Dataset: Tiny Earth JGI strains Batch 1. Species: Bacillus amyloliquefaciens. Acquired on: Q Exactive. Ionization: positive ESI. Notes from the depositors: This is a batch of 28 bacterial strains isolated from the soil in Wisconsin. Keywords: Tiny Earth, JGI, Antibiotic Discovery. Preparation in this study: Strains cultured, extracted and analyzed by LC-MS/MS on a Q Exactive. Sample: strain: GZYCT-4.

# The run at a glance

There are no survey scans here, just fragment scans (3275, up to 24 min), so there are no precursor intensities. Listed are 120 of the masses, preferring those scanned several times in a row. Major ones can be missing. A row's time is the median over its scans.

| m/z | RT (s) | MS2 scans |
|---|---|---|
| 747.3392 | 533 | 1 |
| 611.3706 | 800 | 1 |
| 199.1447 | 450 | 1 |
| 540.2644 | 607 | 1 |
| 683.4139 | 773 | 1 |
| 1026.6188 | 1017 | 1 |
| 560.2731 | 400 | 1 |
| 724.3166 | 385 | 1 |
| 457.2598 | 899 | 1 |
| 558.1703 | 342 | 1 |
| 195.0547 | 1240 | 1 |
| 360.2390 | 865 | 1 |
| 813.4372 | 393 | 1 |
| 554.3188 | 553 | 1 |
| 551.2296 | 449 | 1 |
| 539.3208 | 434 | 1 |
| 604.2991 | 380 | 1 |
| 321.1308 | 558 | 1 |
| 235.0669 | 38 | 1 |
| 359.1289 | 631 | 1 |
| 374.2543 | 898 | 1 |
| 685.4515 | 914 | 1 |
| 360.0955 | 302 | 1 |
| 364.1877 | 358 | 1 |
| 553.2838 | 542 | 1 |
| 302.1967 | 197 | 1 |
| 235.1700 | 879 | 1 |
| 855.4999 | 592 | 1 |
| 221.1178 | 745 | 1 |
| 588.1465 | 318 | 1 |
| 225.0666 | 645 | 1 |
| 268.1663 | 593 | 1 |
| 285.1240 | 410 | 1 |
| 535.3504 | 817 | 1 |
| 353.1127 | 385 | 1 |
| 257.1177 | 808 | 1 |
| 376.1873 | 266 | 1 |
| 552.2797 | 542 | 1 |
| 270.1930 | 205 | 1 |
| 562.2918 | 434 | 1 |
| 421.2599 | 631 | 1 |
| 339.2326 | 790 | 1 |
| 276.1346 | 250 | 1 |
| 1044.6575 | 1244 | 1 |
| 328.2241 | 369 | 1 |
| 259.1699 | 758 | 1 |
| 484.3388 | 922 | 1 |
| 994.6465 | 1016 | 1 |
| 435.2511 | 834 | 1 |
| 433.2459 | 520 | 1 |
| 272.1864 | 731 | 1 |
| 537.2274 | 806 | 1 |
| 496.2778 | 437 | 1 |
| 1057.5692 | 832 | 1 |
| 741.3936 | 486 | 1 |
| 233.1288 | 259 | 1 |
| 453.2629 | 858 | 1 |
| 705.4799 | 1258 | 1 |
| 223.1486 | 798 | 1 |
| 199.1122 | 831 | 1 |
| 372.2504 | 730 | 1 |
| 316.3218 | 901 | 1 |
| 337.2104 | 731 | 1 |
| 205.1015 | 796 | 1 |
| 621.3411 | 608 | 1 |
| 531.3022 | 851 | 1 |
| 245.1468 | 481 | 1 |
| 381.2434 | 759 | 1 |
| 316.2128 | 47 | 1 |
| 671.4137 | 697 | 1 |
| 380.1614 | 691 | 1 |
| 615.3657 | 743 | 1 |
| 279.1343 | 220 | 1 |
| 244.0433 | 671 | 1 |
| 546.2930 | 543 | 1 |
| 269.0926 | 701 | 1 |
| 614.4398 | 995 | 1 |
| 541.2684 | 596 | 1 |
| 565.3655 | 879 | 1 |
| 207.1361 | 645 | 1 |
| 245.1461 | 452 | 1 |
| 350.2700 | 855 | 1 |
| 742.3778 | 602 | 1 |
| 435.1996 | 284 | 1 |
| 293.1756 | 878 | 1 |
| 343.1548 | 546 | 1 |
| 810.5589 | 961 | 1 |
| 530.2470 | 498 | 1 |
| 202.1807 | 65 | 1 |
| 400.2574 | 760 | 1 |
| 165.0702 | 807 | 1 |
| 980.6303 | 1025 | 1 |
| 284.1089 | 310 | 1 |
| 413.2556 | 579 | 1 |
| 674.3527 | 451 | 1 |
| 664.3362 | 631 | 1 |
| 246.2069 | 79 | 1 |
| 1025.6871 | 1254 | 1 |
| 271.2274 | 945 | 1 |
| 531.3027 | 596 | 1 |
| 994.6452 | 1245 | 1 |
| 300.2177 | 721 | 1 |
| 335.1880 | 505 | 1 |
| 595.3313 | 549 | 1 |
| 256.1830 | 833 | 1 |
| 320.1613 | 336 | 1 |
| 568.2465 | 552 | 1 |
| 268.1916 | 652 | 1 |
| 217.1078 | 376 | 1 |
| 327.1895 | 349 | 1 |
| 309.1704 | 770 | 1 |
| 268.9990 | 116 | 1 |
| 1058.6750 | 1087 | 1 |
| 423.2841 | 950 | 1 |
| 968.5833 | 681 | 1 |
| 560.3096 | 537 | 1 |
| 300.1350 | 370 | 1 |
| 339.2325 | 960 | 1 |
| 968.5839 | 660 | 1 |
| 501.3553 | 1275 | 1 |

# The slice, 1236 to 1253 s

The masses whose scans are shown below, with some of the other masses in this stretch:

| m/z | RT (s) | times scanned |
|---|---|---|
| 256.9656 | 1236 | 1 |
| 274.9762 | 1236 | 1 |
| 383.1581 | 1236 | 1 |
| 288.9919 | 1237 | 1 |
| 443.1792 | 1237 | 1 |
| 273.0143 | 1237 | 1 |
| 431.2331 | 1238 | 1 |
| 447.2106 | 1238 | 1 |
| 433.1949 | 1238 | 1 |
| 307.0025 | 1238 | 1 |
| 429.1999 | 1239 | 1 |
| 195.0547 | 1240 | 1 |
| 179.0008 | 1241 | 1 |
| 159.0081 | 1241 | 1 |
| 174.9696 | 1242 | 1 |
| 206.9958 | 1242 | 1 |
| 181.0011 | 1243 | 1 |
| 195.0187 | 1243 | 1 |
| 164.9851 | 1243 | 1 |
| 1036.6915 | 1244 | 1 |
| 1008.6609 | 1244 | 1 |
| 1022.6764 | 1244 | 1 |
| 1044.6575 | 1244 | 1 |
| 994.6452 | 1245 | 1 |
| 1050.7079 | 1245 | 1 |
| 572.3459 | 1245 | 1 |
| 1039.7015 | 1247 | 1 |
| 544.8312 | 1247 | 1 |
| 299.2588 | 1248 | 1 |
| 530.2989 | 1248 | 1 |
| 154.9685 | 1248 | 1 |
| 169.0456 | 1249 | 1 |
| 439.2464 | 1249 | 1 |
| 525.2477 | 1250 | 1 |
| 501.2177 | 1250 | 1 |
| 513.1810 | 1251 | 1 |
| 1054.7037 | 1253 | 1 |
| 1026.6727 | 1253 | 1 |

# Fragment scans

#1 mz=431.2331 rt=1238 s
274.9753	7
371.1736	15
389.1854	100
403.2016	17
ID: Precursor loses C2H4 to 403.2016, C3H6 to 389.1854.

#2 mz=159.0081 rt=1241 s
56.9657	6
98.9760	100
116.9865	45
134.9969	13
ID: Likely inorganic or metal-containing ion. Estimated probability 0.80.

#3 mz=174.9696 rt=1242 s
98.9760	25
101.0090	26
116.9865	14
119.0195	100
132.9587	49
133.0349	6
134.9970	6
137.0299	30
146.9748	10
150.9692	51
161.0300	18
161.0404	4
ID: Reads as iron adduct ion (FeC4H7O4+). Estimated probability 0.69.

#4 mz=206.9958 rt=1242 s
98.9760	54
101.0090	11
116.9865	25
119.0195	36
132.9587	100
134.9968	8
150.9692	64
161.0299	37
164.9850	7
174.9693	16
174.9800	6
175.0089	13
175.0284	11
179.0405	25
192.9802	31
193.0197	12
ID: Likely inorganic or metal-containing ion. Estimated probability 0.80.

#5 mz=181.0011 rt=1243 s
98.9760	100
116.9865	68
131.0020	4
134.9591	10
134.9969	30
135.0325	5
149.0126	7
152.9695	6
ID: Likely inorganic or metal-containing ion. Estimated probability 0.80.

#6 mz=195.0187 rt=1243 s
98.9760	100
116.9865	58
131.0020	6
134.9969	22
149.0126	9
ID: Reads as calcium adduct ion (CaC4H11O6+). Estimated probability 0.76.

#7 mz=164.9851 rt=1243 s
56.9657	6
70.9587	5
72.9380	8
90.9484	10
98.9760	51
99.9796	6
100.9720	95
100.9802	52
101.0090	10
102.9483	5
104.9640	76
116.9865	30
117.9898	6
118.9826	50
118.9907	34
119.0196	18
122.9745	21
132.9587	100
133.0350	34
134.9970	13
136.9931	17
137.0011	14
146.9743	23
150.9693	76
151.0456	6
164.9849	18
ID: Likely inorganic or metal-containing ion. Estimated probability 0.80.

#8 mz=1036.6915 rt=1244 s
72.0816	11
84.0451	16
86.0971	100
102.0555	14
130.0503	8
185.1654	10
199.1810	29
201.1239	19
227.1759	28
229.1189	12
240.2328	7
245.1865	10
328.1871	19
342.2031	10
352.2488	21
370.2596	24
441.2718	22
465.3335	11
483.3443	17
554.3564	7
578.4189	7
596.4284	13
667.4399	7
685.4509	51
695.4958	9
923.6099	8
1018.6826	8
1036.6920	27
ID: Likely formula C53H93N7O13 ([M+H]+, ion C53H94N7O13+). Estimated probability 0.99. Class: Peptidomimetics.
Assigned peaks: 72.0816 = C4H10N+; 84.0451 = C4H6NO+; 86.0971 = C5H12N+; 102.0555 = C4H8NO2+; 130.0503 = C5H8NO3+; 185.1654 = C10H21N2O+; 199.1810 = C11H23N2O+; 201.1239 = C9H17N2O3+; 227.1759 = C12H23N2O2+; 229.1189 = C10H17N2O4+; 240.2328 = C15H30NO+; 245.1865 = C12H25N2O3+; 328.1871 = C15H26N3O5+; 342.2031 = C16H28N3O5+; 352.2488 = C20H34NO4+; 370.2596 = C20H36NO5+; 465.3335 = C26H45N2O5+; 483.3443 = C26H47N2O6+; 596.4284 = C32H58N3O7+; 923.6099 = C47H83N6O12+ loss of C6H11NO; 1018.6826 = C53H92N7O12+ loss of H2O; 1036.6920 = C53H94N7O13+ precursor

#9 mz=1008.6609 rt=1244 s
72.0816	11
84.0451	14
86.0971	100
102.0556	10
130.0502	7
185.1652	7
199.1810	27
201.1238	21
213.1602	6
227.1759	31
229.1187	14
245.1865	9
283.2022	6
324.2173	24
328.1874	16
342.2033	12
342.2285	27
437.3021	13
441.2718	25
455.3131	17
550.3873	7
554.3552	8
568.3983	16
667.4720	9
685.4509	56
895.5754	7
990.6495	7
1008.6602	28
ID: Likely formula C51H89N7O13 ([M+H]+, ion C51H90N7O13+). Estimated probability 0.97. Class: Peptidomimetics.
Assigned peaks: 72.0816 = C4H10N+; 84.0451 = C4H6NO+; 86.0971 = C5H12N+; 102.0556 = C4H8NO2+; 130.0502 = C5H8NO3+; 185.1652 = C10H21N2O+; 199.1810 = C11H23N2O+; 201.1238 = C9H17N2O3+; 213.1602 = C11H21N2O2+; 227.1759 = C12H23N2O2+; 229.1187 = C10H17N2O4+; 245.1865 = C12H25N2O3+; 283.2022 = C15H27N2O3+; 324.2173 = C18H30NO4+; 328.1874 = C15H26N3O5+; 342.2033 = C16H28N3O5+; 342.2285 = C18H32NO5+; 437.3021 = C24H41N2O5+; 667.4720 = C40H63N2O6+; 990.6495 = C51H88N7O12+ loss of H2O; 1008.6602 = C51H90N7O13+ precursor

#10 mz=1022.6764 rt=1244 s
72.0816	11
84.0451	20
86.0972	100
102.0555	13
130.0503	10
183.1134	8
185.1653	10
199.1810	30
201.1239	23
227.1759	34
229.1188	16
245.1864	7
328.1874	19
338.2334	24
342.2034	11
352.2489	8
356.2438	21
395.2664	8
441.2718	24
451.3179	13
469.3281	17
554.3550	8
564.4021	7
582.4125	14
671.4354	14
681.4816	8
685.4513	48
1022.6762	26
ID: Likely formula C52H91N7O13 ([M+H]+, ion C52H92N7O13+). Estimated probability 0.98. Class: Peptidomimetics.
Assigned peaks: 72.0816 = C4H10N+; 84.0451 = C4H6NO+; 86.0972 = C5H12N+; 102.0555 = C4H8NO2+; 130.0503 = C5H8NO3+; 183.1134 = C9H15N2O2+; 185.1653 = C10H21N2O+; 199.1810 = C11H23N2O+; 201.1239 = C9H17N2O3+; 227.1759 = C12H23N2O2+; 229.1188 = C10H17N2O4+; 245.1864 = C12H25N2O3+; 328.1874 = C15H26N3O5+; 338.2334 = C19H32NO4+; 342.2034 = C16H28N3O5+; 352.2489 = C20H34NO4+; 356.2438 = C19H34NO5+; 451.3179 = C25H43N2O5+; 469.3281 = C25H45N2O6+; 564.4021 = C31H54N3O6+; 582.4125 = C31H56N3O7+; 1022.6762 = C52H92N7O13+ precursor

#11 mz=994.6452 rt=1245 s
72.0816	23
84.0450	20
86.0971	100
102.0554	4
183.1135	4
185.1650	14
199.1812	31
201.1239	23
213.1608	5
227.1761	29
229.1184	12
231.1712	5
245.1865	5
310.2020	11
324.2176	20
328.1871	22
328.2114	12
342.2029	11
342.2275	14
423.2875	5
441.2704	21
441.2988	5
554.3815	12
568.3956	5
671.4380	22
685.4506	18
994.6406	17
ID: Tentatively CC(C)CCCCCCCC1CC(=O)NC(CCC(=O)O)C(=O)NC(CC(C)C)C(=O)NC(CC(C)C)C(=O)NC(C(C)C)C(=O)NC(CC(=O)O)C(=O)NC(CC(C)C)C(=O)NC(C(C)C)C(=O)O1 or a related isomer (C50H87N7O13, [M+H]+). Estimated probability 0.52. Class: Peptidomimetics.
Assigned peaks: 72.0816 = C4H10N+; 84.0450 = C4H6NO+; 86.0971 = C5H12N+; 102.0554 = C4H8NO2+; 183.1135 = C9H15N2O2+; 185.1650 = C10H21N2O+; 199.1812 = C11H23N2O+; 201.1239 = C9H17N2O3+; 213.1608 = C11H21N2O2+; 227.1761 = C12H23N2O2+; 229.1184 = C10H17N2O4+; 231.1712 = C11H23N2O3+; 245.1865 = C12H25N2O3+; 310.2020 = C17H28NO4+; 324.2176 = C18H30NO4+; 328.1871 = C15H26N3O5+; 342.2029 = C16H28N3O5+; 342.2275 = C16H30N4O4+•; 441.2704 = C20H41O10+; 554.3815 = C29H52N3O7+; 994.6406 = C50H88N7O13+ precursor
Chance of each structure for C50H87N7O13 [M+H]+: CC(C)CCCCCCCC1CC(=O)NC(CCC(=O)O)C(=O)NC(CC(C)C)C(=O)NC(CC(C)C)C(=O)NC(C(C)C)C(=O)NC(CC(=O)O)C(=O)NC(CC(C)C)C(=O)NC(C(C)C)C(=O)O1: 27%; CCC(C)CCCCCCC1CC(=O)NC(CCC(=O)O)C(=O)NC(CC(C)C)C(=O)NC(CC(C)C)C(=O)NC(C(C)C)C(=O)NC(CC(=O)O)C(=O)NC(CC(C)C)C(=O)NC(C(C)C)C(=O)O1: 12%; Lipopeptide NO, CC(C)CCCCCCC1CC(=O)NC(CCC(=O)O)C(=O)NC(CC(C)C)C(=O)NC(CC(C)C)C(=O)NC(C(C)C)C(=O)NC(CC(=O)O)C(=O)NC(CC(C)C)C(=O)NC(CC(C)C)C(=O)O1: 5%; none of these: 56%

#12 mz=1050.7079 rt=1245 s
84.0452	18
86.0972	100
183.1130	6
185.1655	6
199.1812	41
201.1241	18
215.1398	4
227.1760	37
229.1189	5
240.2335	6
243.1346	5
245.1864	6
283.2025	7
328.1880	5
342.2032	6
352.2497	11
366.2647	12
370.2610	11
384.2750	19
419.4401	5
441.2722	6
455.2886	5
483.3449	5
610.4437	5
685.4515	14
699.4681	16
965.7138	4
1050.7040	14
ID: Likely formula C54H95N7O13 ([M+H]+, ion C54H96N7O13+). Estimated probability 0.92.
Assigned peaks: 84.0452 = C4H6NO+; 86.0972 = C5H12N+; 183.1130 = C9H15N2O2+; 185.1655 = C10H21N2O+; 199.1812 = C11H23N2O+; 201.1241 = C9H17N2O3+; 215.1398 = C10H19N2O3+; 227.1760 = C12H23N2O2+; 229.1189 = C10H17N2O4+; 240.2335 = C15H30NO+; 243.1346 = C11H19N2O4+; 245.1864 = C12H25N2O3+; 283.2025 = C15H27N2O3+; 328.1880 = C15H26N3O5+; 342.2032 = C16H28N3O5+; 352.2497 = C20H34NO4+; 366.2647 = C21H36NO4+; 384.2750 = C21H38NO5+; 455.2886 = C22H39N4O6+; 610.4437 = C33H60N3O7+; 1050.7040 = C54H96N7O13+ precursor
Chance of each structure for C54H95N7O13 [M+H]+: CC(C)CCCCCCCCCC1CC(=O)NC(CCC(=O)O)C(=O)NC(CC(C)C)C(=O)NC(CC(C)C)C(=O)NC(CC(C)C)C(=O)NC(CC(=O)O)C(=O)NC(CC(C)C)C(=O)NC(CC(C)C)C(=O)O1 (in silico): 19%; [Ile4,7]Surfactin, CCCCCCCCCCCCC1CC(=O)NC(CCC(=O)O)C(=O)NC(CC(C)C)C(=O)NC(CC(C)C)C(=O)NC(C(C)CC)C(=O)NC(CC(=O)O)C(=O)NC(CC(C)C)C(=O)NC(C(C)CC)C(=O)O1: 3%; none of these: 78%

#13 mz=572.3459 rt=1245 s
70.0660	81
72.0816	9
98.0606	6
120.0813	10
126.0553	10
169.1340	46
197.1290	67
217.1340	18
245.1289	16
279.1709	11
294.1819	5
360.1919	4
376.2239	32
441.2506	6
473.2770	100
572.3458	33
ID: Tentatively CC(C)CC(NC(=O)C(Cc1ccccc1)NC(=O)C1CCCN1C(=O)C1CCCN1C(=O)C(N)C(C)C)C(=O)O or a related isomer (C30H45N5O6, [M+H]+). Estimated probability 0.52. Class: Polypeptides.
Assigned peaks: 70.0660 = C4H8N+; 72.0816 = C4H10N+; 98.0606 = C5H8NO+; 120.0813 = C8H10N+; 126.0553 = C6H8NO2+; 169.1340 = C9H17N2O+; 197.1290 = C10H17N2O2+; 217.1340 = C13H17N2O+; 245.1289 = C14H17N2O2+; 279.1709 = C15H23N2O3+; 294.1819 = C15H24N3O3+; 376.2239 = C20H30N3O4+ loss of C10H16N2O2; 441.2506 = C24H33N4O4+ loss of C6H13NO2; 473.2770 = C25H37N4O5+ loss of C5H9NO; 572.3458 = C30H46N5O6+ precursor
Chance of each structure for C30H45N5O6 [M+H]+: CC(C)CC(NC(=O)C(Cc1ccccc1)NC(=O)C1CCCN1C(=O)C1CCCN1C(=O)C(N)C(C)C)C(=O)O: 36%; none of these: 64%

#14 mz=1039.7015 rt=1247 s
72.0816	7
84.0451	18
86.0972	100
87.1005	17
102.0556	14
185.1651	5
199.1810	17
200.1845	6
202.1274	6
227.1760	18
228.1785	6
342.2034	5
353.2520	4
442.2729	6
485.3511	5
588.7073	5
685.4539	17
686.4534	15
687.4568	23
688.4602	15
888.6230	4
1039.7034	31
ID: Likely Surfactin B, CC(C)CCCCCCCCC1CC(=O)NC(CCC(=O)O)C(=O)NC(CC(C)C)C(=O)NC(CC(C)C)C(=O)NC(C(C)C)C(=O)NC(CC(=O)O)C(=O)NC(CC(C)C)C(=O)NC(CC(C)C)C(=O)O1 or a close isomer (C52H91N7O13, [M+NH4]+). Estimated probability 0.87. Class: Peptidomimetics. Another ion of the same compound would help confirm this.
Assigned peaks: 72.0816 = C4H10N+; 84.0451 = C4H6NO+; 86.0972 = C5H12N+; 102.0556 = C4H8NO2+; 185.1651 = C10H21N2O+; 199.1810 = C11H23N2O+; 227.1760 = C12H23N2O2+; 342.2034 = C16H28N3O5+; 353.2520 = C13H33N6O5+; 485.3511 = C28H45N4O3+; 1039.7034 = C52H95N8O13+ precursor

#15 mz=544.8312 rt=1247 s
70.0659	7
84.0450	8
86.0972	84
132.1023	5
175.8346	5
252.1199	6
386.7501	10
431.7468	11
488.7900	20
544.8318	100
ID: Fragments with one fitting formula: 132.1023 C6H14NO2+, 86.0972 C5H12N+, 84.0450 C4H6NO+.

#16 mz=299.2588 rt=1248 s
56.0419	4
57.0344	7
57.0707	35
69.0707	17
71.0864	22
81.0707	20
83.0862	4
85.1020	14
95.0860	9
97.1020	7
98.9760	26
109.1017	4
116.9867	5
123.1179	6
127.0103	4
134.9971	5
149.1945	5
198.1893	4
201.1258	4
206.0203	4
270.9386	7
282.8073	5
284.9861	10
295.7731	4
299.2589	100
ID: Probably MG 15:0, C18H36O4, as [M+H-H2O]+. Estimated probability 0.76.
Assigned peaks: 57.0344 = C3H5O+; 57.0707 = C4H9+; 69.0707 = C5H9+; 71.0864 = C5H11+; 81.0707 = C6H9+; 83.0862 = C6H11+; 85.1020 = C6H13+; 95.0860 = C7H11+; 97.1020 = C7H13+; 109.1017 = C8H13+ loss of C10H22O3; 123.1179 = C9H15+ loss of C9H20O3; 299.2589 = C18H35O3+ precursor

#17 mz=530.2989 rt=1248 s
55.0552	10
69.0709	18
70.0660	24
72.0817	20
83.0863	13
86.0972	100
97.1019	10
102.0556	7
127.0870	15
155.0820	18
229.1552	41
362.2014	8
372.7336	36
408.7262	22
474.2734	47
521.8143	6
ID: Tentatively CCC(C)C(NC(=O)C1CCCN1C(=O)C(Cc1ccccc1)NC(=O)C1CCCN1C(=O)CN)C(=O)O or a related isomer (C27H39N5O6, [M+H]+). Estimated probability 0.52. Class: Polypeptides.
Assigned peaks: 55.0552 = C4H7+; 69.0709 = C5H9+; 70.0660 = C4H8N+; 72.0817 = C4H10N+; 83.0863 = C6H11+; 86.0972 = C5H12N+; 97.1019 = C7H13+; 102.0556 = C4H8NO2+; 127.0870 = C6H11N2O+; 155.0820 = C7H11N2O2+; 229.1552 = C11H21N2O3+; 474.2734 = C24H36N5O5+ loss of C3H4O
Chance of each structure for C27H39N5O6 [M+H]+: CCC(C)C(NC(=O)C1CCCN1C(=O)C(Cc1ccccc1)NC(=O)C1CCCN1C(=O)CN)C(=O)O: 9%; CC(C)CC(NC(=O)C1CCCN1C(=O)C(Cc1ccccc1)NC(=O)C1CCCN1C(=O)CN)C(=O)O: 5%; none of these: 86%

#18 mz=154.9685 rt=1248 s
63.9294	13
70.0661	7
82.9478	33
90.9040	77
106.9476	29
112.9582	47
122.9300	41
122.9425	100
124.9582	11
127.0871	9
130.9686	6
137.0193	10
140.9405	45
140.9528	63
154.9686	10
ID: Likely inorganic or metal-containing ion. Estimated probability 0.80.

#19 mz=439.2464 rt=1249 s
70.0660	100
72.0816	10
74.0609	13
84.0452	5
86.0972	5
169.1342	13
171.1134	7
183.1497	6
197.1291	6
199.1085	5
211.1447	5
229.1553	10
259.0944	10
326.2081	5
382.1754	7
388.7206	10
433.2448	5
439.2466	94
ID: Fragments with one fitting formula: 171.1134 C8H15N2O2+, 169.1342 C9H17N2O+, 86.0972 C5H12N+, 72.0816 C4H10N+.

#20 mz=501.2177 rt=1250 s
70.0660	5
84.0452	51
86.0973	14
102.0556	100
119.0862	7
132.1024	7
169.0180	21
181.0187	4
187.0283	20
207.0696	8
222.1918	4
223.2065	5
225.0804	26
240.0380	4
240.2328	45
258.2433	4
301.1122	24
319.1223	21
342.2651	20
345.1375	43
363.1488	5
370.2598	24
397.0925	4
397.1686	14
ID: Fragments with one fitting formula: 132.1024 C6H14NO2+, 119.0862 C9H11+, 102.0556 C4H8NO2+, 86.0973 C5H12N+, 84.0452 C4H6NO+.

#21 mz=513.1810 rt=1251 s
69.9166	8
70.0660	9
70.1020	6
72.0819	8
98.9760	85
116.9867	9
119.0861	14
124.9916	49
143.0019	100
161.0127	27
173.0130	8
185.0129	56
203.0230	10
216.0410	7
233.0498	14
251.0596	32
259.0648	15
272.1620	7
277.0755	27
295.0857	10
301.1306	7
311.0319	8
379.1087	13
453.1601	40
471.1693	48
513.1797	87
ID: Precursor loses C2H4O2 to 453.1601. Fragments with one fitting formula: 119.0861 C9H11+.

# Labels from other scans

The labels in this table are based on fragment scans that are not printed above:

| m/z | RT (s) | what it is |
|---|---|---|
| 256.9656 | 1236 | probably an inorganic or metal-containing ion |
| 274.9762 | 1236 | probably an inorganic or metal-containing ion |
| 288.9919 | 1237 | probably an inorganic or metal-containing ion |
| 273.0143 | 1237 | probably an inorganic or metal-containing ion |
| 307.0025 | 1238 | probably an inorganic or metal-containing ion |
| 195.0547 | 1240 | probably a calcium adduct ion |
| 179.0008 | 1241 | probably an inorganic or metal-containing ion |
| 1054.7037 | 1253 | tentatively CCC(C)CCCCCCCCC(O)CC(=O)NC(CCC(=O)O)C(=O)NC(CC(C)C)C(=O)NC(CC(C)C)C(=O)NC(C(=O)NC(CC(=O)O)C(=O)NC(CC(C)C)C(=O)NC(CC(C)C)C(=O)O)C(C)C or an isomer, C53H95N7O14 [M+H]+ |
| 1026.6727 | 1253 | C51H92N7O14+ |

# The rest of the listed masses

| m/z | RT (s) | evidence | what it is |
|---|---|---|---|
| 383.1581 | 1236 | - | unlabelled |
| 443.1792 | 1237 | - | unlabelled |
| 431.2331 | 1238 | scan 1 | unlabelled |
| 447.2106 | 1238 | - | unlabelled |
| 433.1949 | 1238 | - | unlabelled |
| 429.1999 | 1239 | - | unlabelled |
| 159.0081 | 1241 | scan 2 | probably an inorganic or metal-containing ion |
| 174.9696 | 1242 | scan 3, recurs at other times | probably an iron adduct ion (perhaps background, or a peak's tail) |
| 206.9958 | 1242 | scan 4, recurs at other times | probably an inorganic or metal-containing ion (perhaps background, or a peak's tail) |
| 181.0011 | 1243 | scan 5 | probably an inorganic or metal-containing ion |
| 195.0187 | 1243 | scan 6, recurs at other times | probably a calcium adduct ion (perhaps background, or a peak's tail) |
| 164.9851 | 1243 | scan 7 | probably an inorganic or metal-containing ion |
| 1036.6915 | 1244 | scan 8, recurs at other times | probably C53H93N7O13 [M+H]+ (perhaps background, or a peak's tail) |
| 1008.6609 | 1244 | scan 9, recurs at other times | probably C51H89N7O13 [M+H]+ (perhaps background, or a peak's tail) |
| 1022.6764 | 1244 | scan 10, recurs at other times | probably C52H91N7O13 [M+H]+ (perhaps background, or a peak's tail) |
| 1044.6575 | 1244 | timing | probably [M+Na]+ of the molecule that gives 1039.7015 (likely Surfactin B or an isomer) |
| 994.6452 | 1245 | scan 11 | tentatively CC(C)CCCCCCCC1CC(=O)NC(CCC(=O)O)C(=O)NC(CC(C)C)C(=O)NC(CC(C)C)C(=O)NC(C(C)C)C(=O)NC(CC(=O)O)C(=O)NC(CC(C)C)C(=O)NC(C(C)C)C(=O)O1 or an isomer, C50H87N7O13 [M+H]+ |
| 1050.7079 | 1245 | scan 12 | probably C54H95N7O13 [M+H]+ |
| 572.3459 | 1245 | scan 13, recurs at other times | tentatively CC(C)CC(NC(=O)C(Cc1ccccc1)NC(=O)C1CCCN1C(=O)C1CCCN1C(=O)C(N)C(C)C)C(=O)O or an isomer, C30H45N5O6 [M+H]+ (perhaps background, or a peak's tail) |
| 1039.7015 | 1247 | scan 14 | likely Surfactin B or an isomer, C52H91N7O13 [M+NH4]+ |
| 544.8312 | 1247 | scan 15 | unlabelled |
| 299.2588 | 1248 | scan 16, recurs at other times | likely MG 15:0, C18H36O4 [M+H-H2O]+ (perhaps background, or a peak's tail) |
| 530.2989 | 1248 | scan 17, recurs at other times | tentatively CCC(C)C(NC(=O)C1CCCN1C(=O)C(Cc1ccccc1)NC(=O)C1CCCN1C(=O)CN)C(=O)O or an isomer, C27H39N5O6 [M+H]+ (perhaps background, or a peak's tail) |
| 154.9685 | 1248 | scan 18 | probably an inorganic or metal-containing ion |
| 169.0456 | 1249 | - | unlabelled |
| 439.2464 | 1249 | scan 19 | unlabelled |
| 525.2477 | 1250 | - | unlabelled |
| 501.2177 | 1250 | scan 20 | unlabelled |
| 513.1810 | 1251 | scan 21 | unlabelled |

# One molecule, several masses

- At 1247 s, 2 masses probably come from one molecule, likely Surfactin B or an isomer (C52H91N7O13): 1039.7015 [M+NH4]+ and 1044.6575 [M+Na]+.